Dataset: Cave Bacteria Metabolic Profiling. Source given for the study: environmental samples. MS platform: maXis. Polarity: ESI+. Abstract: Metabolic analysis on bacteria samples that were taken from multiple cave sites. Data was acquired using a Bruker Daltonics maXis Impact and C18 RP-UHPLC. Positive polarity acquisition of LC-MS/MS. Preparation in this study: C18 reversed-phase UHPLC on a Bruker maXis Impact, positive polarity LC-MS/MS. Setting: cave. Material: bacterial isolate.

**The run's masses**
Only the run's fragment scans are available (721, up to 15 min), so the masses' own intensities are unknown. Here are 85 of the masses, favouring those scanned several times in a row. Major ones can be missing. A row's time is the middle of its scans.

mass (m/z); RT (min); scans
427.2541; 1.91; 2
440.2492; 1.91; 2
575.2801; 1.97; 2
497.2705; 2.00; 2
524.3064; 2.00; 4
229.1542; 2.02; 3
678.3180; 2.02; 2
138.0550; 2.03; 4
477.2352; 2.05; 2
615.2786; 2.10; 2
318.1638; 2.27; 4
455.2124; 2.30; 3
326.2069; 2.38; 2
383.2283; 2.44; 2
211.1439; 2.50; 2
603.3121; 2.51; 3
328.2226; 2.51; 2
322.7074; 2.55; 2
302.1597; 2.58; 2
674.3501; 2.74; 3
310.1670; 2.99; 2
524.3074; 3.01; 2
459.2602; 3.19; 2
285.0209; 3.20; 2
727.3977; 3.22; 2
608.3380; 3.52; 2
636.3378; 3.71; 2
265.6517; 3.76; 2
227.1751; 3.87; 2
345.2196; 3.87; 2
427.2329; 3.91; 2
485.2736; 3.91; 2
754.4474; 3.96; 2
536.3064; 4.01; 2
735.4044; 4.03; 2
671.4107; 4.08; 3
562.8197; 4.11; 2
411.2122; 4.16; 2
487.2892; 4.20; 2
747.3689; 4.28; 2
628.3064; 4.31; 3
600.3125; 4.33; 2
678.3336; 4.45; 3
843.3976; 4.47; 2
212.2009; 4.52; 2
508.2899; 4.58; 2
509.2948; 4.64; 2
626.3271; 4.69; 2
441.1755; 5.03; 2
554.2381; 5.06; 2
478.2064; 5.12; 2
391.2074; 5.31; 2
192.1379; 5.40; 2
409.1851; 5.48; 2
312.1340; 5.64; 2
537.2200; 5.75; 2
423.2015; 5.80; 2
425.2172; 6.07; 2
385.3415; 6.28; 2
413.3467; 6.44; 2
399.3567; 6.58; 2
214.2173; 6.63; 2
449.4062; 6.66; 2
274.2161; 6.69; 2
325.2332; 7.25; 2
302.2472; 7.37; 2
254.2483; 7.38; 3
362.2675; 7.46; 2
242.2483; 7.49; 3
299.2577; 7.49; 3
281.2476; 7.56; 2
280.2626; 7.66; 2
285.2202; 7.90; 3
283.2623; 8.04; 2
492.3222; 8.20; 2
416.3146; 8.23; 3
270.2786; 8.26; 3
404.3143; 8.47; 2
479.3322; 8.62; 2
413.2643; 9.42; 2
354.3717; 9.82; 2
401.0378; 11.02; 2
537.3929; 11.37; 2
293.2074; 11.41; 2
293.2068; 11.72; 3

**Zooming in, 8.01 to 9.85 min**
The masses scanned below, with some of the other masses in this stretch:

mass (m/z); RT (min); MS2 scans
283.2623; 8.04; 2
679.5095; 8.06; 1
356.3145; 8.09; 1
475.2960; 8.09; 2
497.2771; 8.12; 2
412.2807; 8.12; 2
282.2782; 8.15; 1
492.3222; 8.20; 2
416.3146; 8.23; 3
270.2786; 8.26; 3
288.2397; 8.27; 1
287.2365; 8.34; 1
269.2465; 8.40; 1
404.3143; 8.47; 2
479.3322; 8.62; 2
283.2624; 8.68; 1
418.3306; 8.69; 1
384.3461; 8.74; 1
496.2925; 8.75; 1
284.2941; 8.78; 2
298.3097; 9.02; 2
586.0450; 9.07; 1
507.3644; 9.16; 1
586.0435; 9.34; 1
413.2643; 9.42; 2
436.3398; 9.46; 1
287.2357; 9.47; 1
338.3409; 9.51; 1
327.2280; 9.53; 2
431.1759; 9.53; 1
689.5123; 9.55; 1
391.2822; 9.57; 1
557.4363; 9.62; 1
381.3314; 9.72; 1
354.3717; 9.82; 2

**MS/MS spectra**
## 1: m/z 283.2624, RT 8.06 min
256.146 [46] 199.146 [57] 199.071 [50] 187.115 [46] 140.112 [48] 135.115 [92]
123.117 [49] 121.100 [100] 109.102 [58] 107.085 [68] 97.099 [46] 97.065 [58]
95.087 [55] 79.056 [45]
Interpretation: Ion formula probably C18H35O2+. Much of the strong signal is not assigned to this ion.

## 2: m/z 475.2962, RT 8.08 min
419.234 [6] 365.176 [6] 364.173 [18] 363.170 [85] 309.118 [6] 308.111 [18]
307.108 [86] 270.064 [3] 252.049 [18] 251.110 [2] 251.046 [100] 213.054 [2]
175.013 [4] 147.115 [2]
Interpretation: [M+H]+ of C28H43O4P; best candidate, uncertain: bis(2,4-ditert-butylphenyl) hydrogen phosphate, CC(C)(C)c1ccc(OP(=O)(O)Oc2ccc(C(C)(C)C)cc2C(C)(C)C)c(C(C)(C)C)c1. Likely class: Organic phosphoric acids and derivatives.
Chance of each structure for C28H43O4P [M+H]+:
bis(2,4-ditert-butylphenyl) hydrogen phosphate, CC(C)(C)c1ccc(OP(=O)(O)Oc2ccc(C(C)(C)C)cc2C(C)(C)C)c(C(C)(C)C)c1: 0.56
not listed: 0.44
Fragment ions:
m/z 419.234 C24H36O4P+ (C4H8 lost)
m/z 363.170 C20H28O4P+ (C8H16 lost)
m/z 307.108 C16H20O4P+ (C12H24 lost)
m/z 251.046 C12H12O4P+

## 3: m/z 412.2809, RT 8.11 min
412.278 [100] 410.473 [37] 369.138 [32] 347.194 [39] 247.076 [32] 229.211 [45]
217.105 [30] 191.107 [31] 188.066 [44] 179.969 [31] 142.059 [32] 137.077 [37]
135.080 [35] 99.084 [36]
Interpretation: Composition C24H39NNaO3+; not identified further. This ion alone may not settle the call. Much of the strong signal is not assigned to this ion.

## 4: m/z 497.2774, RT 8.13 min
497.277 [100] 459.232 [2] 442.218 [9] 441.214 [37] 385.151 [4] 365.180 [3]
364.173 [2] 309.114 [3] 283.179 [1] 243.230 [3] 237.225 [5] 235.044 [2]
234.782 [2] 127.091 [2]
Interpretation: Elutes with scan 2, and the two masses fit one molecule, C28H43O4P, as [M+H]+ there and [M+Na]+ here. [M+Na]+ of C28H43O4P; best candidate, uncertain: bis(2,4-ditert-butylphenyl) hydrogen phosphate, CC(C)(C)c1ccc(OP(=O)(O)Oc2ccc(C(C)(C)C)cc2C(C)(C)C)c(C(C)(C)C)c1. Likely class: Organic phosphoric acids and derivatives. This ion alone may not settle the call.
Fragment ions:
m/z 497.277 C28H43NaO4P+ precursor
m/z 441.214 C24H35NaO4P+ (C4H8 lost)
m/z 385.151 C20H27NaO4P+ (C8H16 lost)

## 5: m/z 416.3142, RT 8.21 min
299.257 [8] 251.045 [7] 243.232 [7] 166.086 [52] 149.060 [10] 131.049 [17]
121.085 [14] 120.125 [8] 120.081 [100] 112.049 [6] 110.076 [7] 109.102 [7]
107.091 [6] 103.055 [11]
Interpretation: Likely formula C26H41NO3 ([M+H]+, ion C26H42NO3+). Likely class: Carboxylic acids and derivatives.
Fragment ions:
m/z 299.257 C18H35O3+ (C8H7N lost)
m/z 243.232 C15H31O2+ (C11H11NO lost)
m/z 166.086 C9H12NO2+
m/z 149.060 C9H9O2+
m/z 131.049 C9H7O+
m/z 120.081 C8H10N+
m/z 109.102 C8H13+
m/z 103.055 C8H7+

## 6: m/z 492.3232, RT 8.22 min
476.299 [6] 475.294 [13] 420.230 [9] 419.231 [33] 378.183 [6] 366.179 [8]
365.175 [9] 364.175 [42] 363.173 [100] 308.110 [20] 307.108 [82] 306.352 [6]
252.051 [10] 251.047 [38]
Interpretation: [M+NH4]+ of C28H43O4P; best candidate, uncertain: bis(2,4-ditert-butylphenyl) hydrogen phosphate, CC(C)(C)c1ccc(OP(=O)(O)Oc2ccc(C(C)(C)C)cc2C(C)(C)C)c(C(C)(C)C)c1. Likely class: Organic phosphoric acids and derivatives.
Chance of each structure for C28H43O4P [M+NH4]+:
bis(2,4-ditert-butylphenyl) hydrogen phosphate, CC(C)(C)c1ccc(OP(=O)(O)Oc2ccc(C(C)(C)C)cc2C(C)(C)C)c(C(C)(C)C)c1: 0.59
bis(2,6-ditert-butylphenyl) hydrogen phosphate, CC(C)(C)c1cccc(C(C)(C)C)c1OP(=O)(O)Oc1c(C(C)(C)C)cccc1C(C)(C)C: 0.04
bis(3,5-ditert-butylphenyl) hydrogen phosphate, CC(C)(C)c1cc(OP(=O)(O)Oc2cc(C(C)(C)C)cc(C(C)(C)C)c2)cc(C(C)(C)C)c1: 0.03
not listed: 0.34
Fragment ions:
m/z 475.294 C28H44O4P+ (NH3 lost)
m/z 420.230 C23H35NO4P+ (C5H12 lost)
m/z 419.231 C24H36O4P+ (C4H11N lost)
m/z 378.183 C20H29NO4P+ (C8H18 lost)
m/z 363.173 C20H28O4P+ (C8H19N lost)
m/z 307.108 C16H20O4P+ (C12H27N lost)

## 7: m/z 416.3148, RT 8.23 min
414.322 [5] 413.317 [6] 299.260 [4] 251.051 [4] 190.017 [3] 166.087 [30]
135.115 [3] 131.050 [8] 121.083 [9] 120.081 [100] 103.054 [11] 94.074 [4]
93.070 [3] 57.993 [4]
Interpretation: A weak lead: FA 17:1 amide of phenylalanine, C26H41NO3, [M+H]+.
Fragment ions:
m/z 166.087 C9H12NO2+
m/z 131.050 C9H7O+
m/z 120.081 C8H10N+
m/z 103.054 C8H7+

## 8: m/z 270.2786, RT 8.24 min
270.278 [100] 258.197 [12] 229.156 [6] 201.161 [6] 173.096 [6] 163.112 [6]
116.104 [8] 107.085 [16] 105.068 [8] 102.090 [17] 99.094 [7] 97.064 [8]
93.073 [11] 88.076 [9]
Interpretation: Composition C17H36NO+; not identified further. A better scan would help confirm this.

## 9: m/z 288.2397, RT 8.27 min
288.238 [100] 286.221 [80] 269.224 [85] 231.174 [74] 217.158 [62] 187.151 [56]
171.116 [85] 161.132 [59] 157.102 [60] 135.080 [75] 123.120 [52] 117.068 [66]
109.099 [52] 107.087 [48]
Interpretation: Ion formula probably C20H31O+. What was isolated is the M+1 isotope of that ion.

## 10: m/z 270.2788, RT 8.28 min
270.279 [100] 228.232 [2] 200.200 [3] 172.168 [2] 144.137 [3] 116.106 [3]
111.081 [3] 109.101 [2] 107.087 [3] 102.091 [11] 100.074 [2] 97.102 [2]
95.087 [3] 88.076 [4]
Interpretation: Composition C17H36NO+; not identified further.
Fragment ions:
m/z 270.279 C17H36NO+ precursor
m/z 228.232 C14H30NO+ (C3H6 lost)
m/z 200.200 C12H26NO+ (C5H10 lost)
m/z 172.168 C10H22NO+ (C7H14 lost)
m/z 144.137 C8H18NO+ (C9H18 lost)
m/z 116.106 C6H14NO+ (C11H22 lost)
m/z 111.081 C7H11O+
m/z 109.101 C8H13+
m/z 107.087 C8H11+
m/z 102.091 C5H12NO+ (C12H24 lost)
m/z 100.074 C5H10NO+ (C12H26 lost)
m/z 97.102 C7H13+ (C10H23NO lost)
m/z 95.087 C7H11+
m/z 88.076 C4H10NO+ (C13H26 lost)

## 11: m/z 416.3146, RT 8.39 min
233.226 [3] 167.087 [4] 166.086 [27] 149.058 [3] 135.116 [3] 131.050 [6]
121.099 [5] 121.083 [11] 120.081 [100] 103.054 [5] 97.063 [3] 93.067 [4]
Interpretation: Likely the lipid FA 17:1 amide of phenylalanine (C26H41NO3, [M+H]+).
Fragment ions:
m/z 166.086 C9H12NO2+
m/z 131.050 C9H7O+
m/z 120.081 C8H10N+
m/z 103.054 C8H7+

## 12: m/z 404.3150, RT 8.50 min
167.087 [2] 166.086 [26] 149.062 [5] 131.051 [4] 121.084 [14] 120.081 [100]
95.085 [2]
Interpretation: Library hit: Phe-C16:0; C25H41NO3; [M+H]+; CCCCCCCCCCCCCCCC(=O)NC(Cc1ccccc1)C(=O)O. The isomer FA 16:0 amide of phenylalanine fits about as well.
Fragment ions:
m/z 167.087 C13H11+
m/z 166.086 C9H12NO2+
m/z 131.051 C9H7O+
m/z 120.081 C8H10N+
m/z 95.085 C7H11+

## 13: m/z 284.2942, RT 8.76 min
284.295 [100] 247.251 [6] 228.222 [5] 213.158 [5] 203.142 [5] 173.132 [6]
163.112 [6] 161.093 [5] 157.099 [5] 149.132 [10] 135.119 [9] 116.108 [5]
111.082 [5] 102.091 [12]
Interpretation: Ion formula probably C18H38NO+.

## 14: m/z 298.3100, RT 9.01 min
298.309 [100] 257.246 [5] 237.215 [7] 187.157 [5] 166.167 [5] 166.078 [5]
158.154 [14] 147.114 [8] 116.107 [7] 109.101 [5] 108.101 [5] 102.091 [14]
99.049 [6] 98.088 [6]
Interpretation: Ion formula probably C19H40NO+.

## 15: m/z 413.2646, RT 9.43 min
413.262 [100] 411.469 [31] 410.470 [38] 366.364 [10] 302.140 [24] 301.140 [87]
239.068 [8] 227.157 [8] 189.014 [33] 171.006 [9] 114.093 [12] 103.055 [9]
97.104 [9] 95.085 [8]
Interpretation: Tentatively Dioctyl Phthalate, CCCCCCCCOC(=O)c1ccccc1C(=O)OCCCCCCCC or a related isomer (C24H38O4, [M+Na]+).

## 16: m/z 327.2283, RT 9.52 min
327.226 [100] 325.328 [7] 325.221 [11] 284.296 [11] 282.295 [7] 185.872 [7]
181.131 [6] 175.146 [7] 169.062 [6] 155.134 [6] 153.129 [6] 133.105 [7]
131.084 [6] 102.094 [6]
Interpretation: Composition C20H32NaO2+; not identified further. This ion alone may not settle the call.

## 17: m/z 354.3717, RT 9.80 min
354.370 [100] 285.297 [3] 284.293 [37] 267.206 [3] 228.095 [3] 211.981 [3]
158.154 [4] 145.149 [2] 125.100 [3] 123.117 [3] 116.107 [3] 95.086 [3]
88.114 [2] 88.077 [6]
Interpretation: Likely formula C23H47NO ([M+H]+, ion C23H48NO+). Likely class: Fatty Acyls.
Chance of each structure for C23H47NO [M+H]+:
amylamine-C18:0, CCCCCCCCCCCCCCCCCC(=O)NCCCCC: 0.10
N-(3-methylbutyl)octadecanamide, CCCCCCCCCCCCCCCCCC(=O)NCCC(C)C: 0.08
not listed: 0.82
Fragment ions:
m/z 354.370 C23H48NO+ precursor
m/z 284.293 C18H38NO+ (C5H10 lost)
m/z 158.154 C9H20NO+ (C14H28 lost)
m/z 123.117 C9H15+
m/z 116.107 C6H14NO+
m/z 95.086 C7H11+
m/z 88.114 C5H14N+
m/z 88.077 C4H10NO+

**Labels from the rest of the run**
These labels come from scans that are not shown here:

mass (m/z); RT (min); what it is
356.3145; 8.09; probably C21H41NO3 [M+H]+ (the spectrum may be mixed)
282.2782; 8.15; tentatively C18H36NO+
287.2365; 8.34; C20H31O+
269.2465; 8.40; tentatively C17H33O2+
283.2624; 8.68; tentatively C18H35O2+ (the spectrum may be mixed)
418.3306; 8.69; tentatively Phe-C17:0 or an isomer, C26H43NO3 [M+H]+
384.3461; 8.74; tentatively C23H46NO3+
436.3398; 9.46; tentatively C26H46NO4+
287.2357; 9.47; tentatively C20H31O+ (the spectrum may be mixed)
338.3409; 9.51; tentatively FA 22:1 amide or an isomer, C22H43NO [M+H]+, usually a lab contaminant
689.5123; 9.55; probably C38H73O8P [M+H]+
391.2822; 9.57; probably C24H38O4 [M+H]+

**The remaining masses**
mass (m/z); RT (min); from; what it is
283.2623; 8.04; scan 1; tentatively C18H35O2+ (the spectrum may be mixed)
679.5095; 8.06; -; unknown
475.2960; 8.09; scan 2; tentatively bis(2,4-ditert-butylphenyl) hydrogen phosphate, C28H43O4P [M+H]+, usually a lab contaminant
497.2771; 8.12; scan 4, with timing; probably [M+Na]+ of the molecule that gives 475.2960 (C28H43O4P), usually a lab contaminant
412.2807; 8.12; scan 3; probably C24H39NNaO3+ (the spectrum may be mixed)
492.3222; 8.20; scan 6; tentatively bis(2,4-ditert-butylphenyl) hydrogen phosphate, C28H43O4P [M+NH4]+, usually a lab contaminant
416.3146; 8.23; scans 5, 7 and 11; likely FA 17:1 amide of phenylalanine, C26H41NO3 [M+H]+
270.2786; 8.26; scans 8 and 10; probably C17H36NO+
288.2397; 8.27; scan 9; perhaps an isotope peak of C20H31O+
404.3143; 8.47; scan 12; putatively Phe-C16:0 or an isomer, C25H41NO3 [M+H]+
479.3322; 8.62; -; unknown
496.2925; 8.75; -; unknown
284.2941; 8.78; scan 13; tentatively C18H38NO+
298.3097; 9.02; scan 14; tentatively C19H40NO+
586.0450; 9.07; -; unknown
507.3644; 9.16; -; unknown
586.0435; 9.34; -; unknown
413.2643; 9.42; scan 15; tentatively Dioctyl Phthalate or an isomer, C24H38O4 [M+Na]+, usually a lab contaminant
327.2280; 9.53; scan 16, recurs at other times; probably C20H32NaO2+ (perhaps background, or a peak's tail)
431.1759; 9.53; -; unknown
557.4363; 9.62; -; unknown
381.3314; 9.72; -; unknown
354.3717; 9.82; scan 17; probably C23H47NO [M+H]+

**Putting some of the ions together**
- At 8.09 min, 2 masses probably come from one molecule, tentatively bis(2,4-ditert-butylphenyl) hydrogen phosphate (C28H43O4P), usually a lab contaminant: 475.2960 [M+H]+ and 497.2771 [M+Na]+.